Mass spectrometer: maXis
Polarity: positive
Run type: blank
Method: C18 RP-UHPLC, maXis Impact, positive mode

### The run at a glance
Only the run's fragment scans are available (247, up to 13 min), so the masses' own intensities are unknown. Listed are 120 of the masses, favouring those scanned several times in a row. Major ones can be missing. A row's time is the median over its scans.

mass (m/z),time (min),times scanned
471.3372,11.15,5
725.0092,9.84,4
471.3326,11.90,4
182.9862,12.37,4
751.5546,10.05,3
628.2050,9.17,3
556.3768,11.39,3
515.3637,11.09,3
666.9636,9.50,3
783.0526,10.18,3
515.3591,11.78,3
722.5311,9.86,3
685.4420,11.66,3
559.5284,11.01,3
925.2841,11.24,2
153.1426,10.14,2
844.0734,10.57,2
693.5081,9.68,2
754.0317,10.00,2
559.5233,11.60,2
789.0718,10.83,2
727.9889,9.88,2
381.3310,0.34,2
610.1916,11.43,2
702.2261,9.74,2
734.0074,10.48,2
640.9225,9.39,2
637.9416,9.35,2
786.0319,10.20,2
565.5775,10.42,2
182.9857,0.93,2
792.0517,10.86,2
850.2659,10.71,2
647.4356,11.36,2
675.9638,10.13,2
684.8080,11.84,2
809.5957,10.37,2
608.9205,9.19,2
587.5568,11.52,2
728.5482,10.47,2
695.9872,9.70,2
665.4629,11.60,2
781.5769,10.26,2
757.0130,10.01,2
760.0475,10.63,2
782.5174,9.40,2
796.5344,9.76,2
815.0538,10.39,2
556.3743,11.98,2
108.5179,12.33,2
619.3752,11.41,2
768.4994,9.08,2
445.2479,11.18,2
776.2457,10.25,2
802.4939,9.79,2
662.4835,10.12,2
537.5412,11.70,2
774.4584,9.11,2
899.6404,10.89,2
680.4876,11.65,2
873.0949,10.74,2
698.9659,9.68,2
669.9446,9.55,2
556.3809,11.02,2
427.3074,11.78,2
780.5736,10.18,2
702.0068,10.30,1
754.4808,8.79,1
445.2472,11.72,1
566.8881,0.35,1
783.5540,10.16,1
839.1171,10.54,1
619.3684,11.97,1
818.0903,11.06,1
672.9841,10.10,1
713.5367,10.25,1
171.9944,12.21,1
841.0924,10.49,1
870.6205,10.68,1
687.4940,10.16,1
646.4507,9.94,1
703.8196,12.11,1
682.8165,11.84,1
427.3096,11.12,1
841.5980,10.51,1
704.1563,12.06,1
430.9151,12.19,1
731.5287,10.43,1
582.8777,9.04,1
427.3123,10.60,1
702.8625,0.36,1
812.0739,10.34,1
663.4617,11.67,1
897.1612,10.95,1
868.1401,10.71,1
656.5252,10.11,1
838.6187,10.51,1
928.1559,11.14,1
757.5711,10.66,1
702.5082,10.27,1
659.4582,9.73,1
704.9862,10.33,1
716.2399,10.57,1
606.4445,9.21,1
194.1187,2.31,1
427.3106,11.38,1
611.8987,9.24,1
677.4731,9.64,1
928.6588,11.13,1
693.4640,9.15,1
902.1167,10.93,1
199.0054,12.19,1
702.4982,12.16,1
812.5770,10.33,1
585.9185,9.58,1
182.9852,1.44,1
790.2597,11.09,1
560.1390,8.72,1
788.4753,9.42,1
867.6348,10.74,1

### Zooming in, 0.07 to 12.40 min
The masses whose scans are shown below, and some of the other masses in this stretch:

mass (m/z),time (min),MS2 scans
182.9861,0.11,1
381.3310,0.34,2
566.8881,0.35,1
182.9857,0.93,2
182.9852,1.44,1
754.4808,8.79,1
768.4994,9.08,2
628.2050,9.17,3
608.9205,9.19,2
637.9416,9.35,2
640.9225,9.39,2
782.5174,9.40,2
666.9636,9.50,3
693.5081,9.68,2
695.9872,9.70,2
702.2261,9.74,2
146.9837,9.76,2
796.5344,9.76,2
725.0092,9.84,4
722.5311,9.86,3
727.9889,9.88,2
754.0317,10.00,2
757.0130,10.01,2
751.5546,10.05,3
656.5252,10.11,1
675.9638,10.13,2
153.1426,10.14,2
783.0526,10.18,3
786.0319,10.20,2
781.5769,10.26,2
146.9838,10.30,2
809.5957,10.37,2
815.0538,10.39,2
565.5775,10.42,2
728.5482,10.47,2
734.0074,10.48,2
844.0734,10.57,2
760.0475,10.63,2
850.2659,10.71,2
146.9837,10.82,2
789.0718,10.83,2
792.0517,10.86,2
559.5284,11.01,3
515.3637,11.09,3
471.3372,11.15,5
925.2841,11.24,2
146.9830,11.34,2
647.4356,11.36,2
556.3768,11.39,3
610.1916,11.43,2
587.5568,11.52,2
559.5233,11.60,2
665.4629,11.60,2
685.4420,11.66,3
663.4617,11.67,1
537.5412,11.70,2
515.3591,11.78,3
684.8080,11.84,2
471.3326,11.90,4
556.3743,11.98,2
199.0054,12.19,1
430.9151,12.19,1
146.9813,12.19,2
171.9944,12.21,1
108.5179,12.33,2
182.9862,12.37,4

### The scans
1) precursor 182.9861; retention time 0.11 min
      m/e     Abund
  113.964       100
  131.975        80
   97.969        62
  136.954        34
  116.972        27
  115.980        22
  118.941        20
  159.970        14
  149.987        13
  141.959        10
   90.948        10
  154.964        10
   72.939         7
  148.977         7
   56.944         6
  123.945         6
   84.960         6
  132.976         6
Reads as inorganic or metal-containing ion. (p = 0.80)

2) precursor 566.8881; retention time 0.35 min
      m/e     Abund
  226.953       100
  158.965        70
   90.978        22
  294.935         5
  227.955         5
Reads as salt cluster ion. (p = 0.80)

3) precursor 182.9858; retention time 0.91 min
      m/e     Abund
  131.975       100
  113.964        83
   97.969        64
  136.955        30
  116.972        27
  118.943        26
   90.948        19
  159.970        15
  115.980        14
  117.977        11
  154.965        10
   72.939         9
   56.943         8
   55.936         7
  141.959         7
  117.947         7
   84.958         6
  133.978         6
Reads as inorganic or metal-containing ion. (p = 0.80)

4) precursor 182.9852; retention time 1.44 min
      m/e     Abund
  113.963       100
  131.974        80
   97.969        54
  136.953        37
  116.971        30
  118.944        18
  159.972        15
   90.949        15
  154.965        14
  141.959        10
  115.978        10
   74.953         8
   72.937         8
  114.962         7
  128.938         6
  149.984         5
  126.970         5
Reads as inorganic or metal-containing ion. (p = 0.80)

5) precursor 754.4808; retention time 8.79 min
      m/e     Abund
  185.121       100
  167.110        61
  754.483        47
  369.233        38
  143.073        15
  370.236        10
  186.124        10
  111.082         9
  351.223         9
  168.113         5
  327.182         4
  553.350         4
Ion formula C40H68NO12+; adduct and structure open. (p = 1.00).
Peak assignments:
754.483 = C40H68NO12+ (precursor)
327.182 = C17H27O6+
111.082 = C7H11O+

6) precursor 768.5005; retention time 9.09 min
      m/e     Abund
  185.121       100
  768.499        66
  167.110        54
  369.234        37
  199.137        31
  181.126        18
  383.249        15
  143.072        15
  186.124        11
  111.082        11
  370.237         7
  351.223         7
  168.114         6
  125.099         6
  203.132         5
Ion formula C41H70NO12+; adduct and structure open. (p = 1.00). Class: Macrolides and analogues.
Peak assignments:
768.499 = C41H70NO12+ (precursor)
111.082 = C7H11O+

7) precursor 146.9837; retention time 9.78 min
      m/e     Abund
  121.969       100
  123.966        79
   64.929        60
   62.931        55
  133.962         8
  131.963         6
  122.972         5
Reads as inorganic or metal-containing ion. (p = 0.80)

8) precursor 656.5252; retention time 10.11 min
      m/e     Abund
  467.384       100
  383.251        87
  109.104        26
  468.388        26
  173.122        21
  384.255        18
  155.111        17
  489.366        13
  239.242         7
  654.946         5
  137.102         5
Ion formula probably C41H70NO5+.

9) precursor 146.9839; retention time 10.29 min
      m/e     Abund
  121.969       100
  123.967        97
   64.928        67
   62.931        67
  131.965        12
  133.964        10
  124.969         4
Reads as inorganic or metal-containing ion. (p = 0.80)

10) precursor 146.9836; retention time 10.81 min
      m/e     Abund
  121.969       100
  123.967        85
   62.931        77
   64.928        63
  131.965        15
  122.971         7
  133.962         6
Reads as inorganic or metal-containing ion. (p = 0.80)

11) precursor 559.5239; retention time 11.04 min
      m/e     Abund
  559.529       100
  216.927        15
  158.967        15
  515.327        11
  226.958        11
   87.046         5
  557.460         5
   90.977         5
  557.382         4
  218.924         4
Reads as inorganic or metal-containing ion. (p = 0.80)

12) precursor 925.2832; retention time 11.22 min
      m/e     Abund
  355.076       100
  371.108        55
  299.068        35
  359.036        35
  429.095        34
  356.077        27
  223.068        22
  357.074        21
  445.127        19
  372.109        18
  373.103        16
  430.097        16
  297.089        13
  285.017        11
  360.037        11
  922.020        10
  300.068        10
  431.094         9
Reads as siloxane background ion. (p = 0.95)

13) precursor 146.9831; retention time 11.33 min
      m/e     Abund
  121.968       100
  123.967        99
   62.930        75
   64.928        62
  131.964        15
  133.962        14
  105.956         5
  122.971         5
Reads as inorganic or metal-containing ion. (p = 0.80)

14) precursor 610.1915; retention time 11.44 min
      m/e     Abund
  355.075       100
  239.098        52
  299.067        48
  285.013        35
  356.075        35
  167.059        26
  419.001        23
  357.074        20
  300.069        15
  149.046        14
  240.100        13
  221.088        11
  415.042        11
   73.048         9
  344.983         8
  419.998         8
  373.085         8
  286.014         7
Reads as siloxane background ion. (p = 0.95)

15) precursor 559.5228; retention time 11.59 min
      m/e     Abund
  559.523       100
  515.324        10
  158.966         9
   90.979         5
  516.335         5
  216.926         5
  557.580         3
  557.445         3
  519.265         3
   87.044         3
Reads as inorganic or metal-containing ion. This scan alone may not settle the call. (p = 0.78)

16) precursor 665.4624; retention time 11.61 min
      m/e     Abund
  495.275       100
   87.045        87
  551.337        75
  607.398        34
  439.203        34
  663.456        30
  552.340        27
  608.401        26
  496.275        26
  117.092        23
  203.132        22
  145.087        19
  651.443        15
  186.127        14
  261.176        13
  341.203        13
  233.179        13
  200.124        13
Ion formula probably C42H64O4P+. What was isolated is the M+2 isotope of that ion.

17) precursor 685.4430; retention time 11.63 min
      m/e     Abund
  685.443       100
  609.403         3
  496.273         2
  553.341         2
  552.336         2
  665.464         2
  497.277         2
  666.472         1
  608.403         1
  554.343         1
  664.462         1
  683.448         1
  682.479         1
[M+Na]+ of C42H63O4P, probably Tris(2,4-di-tert-butylphenyl)phosphate, CC(C)(C)c1ccc(OP(=O)(Oc2ccc(C(C)(C)C)cc2C(C)(C)C)Oc2ccc(C(C)(C)C)cc2C(C)(C)C)c(C(C)(C)C)c1. Another ion of the same compound would help confirm this. (p = 0.74)

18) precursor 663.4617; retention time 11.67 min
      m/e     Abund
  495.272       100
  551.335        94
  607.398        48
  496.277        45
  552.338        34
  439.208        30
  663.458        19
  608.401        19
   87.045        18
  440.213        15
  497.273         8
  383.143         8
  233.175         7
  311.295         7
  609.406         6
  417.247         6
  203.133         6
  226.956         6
Appears at about the same time as scan 17, and the two masses fit one molecule, C42H63O4P, as [M+Na]+ there and [M+H]+ here. [M+H]+ of C42H63O4P, probably Tris(2,4-di-tert-butylphenyl)phosphate, CC(C)(C)c1ccc(OP(=O)(Oc2ccc(C(C)(C)C)cc2C(C)(C)C)Oc2ccc(C(C)(C)C)cc2C(C)(C)C)c(C(C)(C)C)c1. (p = 0.80). Class: Organic phosphoric acids and derivatives.
Possible structures for C42H63O4P [M+H]+ (probability):
0.80 Tris(2,4-di-tert-butylphenyl)phosphate, CC(C)(C)c1ccc(OP(=O)(Oc2ccc(C(C)(C)C)cc2C(C)(C)C)Oc2ccc(C(C)(C)C)cc2C(C)(C)C)c(C(C)(C)C)c1
0.20 none of these
Peak assignments:
663.458 = C42H64O4P+ (precursor)
607.398 = C38H56O4P+ (loss of C4H8)
551.335 = C34H48O4P+ (loss of C8H16)
495.272 = C30H40O4P+ (loss of C12H24)
439.208 = C26H32O4P+
383.143 = C22H24O4P+

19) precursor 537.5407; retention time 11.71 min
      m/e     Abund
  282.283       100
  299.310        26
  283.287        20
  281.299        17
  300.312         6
[M+H]+ of C34H68N2O2; a weak lead is N-[2-(hexadecanoylamino)ethyl]hexadecanamide, CCCCCCCCCCCCCCCC(=O)NCCNC(=O)CCCCCCCCCCCCCCC or something close to it. This scan alone may not settle the call. (p = 0.52).
Peak assignments:
282.283 = C18H36NO+
281.299 = C18H37N2+

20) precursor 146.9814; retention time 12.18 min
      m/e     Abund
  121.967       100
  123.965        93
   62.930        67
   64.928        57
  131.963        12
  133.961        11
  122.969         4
Reads as inorganic or metal-containing ion. (p = 0.80)

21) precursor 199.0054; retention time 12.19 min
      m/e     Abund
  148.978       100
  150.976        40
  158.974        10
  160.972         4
Reads as inorganic or metal-containing ion. (p = 0.80)

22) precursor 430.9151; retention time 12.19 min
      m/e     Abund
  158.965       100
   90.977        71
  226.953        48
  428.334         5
Reads as salt cluster ion. (p = 0.80)

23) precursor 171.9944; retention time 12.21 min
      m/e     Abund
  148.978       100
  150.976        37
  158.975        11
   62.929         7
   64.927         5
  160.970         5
Reads as inorganic or metal-containing ion. (p = 0.80)

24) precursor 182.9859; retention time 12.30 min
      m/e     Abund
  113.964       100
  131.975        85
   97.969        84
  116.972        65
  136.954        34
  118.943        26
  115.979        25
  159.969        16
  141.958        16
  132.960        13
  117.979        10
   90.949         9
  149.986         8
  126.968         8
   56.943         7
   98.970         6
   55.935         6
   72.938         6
Reads as inorganic or metal-containing ion. (p = 0.80)

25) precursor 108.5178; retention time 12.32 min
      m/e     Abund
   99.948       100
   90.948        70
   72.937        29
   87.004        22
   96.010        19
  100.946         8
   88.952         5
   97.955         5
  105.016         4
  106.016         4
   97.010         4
Reads as inorganic or metal-containing ion. (p = 0.80)

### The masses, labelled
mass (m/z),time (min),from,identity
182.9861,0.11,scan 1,probably an inorganic or metal-containing ion
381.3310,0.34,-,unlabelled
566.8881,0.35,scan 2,probably a salt cluster ion
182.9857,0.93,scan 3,probably an inorganic or metal-containing ion
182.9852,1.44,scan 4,probably an inorganic or metal-containing ion
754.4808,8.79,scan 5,C40H68NO12+
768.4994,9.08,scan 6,C41H70NO12+
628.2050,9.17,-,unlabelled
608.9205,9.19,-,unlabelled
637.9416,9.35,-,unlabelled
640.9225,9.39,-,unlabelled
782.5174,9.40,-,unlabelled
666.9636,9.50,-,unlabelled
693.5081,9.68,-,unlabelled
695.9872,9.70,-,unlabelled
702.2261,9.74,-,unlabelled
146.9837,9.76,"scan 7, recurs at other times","probably an inorganic or metal-containing ion (perhaps background, or a peak's tail)"
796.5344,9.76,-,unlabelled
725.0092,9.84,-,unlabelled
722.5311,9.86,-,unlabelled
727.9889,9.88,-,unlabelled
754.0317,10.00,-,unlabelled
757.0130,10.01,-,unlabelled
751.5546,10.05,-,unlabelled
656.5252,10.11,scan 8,tentatively C41H70NO5+
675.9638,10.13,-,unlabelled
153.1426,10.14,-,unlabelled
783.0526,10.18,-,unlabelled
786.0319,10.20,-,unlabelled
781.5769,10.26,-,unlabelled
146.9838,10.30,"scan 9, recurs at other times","probably an inorganic or metal-containing ion (perhaps background, or a peak's tail)"
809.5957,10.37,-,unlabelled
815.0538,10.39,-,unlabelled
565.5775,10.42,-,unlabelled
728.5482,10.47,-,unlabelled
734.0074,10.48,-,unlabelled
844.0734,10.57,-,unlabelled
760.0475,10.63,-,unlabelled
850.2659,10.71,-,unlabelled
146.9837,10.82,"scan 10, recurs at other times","probably an inorganic or metal-containing ion (perhaps background, or a peak's tail)"
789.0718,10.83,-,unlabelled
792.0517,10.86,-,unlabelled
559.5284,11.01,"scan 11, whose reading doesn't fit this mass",unlabelled
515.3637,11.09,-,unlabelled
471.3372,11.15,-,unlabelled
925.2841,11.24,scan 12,probably a siloxane background ion
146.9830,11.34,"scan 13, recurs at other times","probably an inorganic or metal-containing ion (perhaps background, or a peak's tail)"
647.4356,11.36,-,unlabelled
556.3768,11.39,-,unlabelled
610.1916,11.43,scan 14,probably a siloxane background ion
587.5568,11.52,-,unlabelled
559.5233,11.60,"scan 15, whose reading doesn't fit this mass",unlabelled
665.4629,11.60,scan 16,perhaps an isotope peak of C42H64O4P+
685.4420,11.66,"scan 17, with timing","probably [M+Na]+ of the molecule that gives 663.4617 (likely Tris(2,4-di-tert-butylphenyl)phosphate), usually a lab contaminant"
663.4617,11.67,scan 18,"likely Tris(2,4-di-tert-butylphenyl)phosphate, C42H63O4P [M+H]+, usually a lab contaminant"
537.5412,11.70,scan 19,"tentatively N-[2-(hexadecanoylamino)ethyl]hexadecanamide or an isomer, C34H68N2O2 [M+H]+, usually a lab contaminant"
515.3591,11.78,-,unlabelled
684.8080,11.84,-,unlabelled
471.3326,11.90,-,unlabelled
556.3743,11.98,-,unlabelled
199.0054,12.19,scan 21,probably an inorganic or metal-containing ion
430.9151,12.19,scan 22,probably a salt cluster ion
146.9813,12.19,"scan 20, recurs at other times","probably an inorganic or metal-containing ion (perhaps background, or a peak's tail)"
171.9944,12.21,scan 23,probably an inorganic or metal-containing ion
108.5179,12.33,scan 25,probably an inorganic or metal-containing ion
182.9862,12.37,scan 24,probably an inorganic or metal-containing ion

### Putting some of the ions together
- At 11.67 min, 2 masses probably come from one molecule, likely Tris(2,4-di-tert-butylphenyl)phosphate (C42H63O4P), usually a lab contaminant: 663.4617 [M+H]+ and 685.4420 [M+Na]+.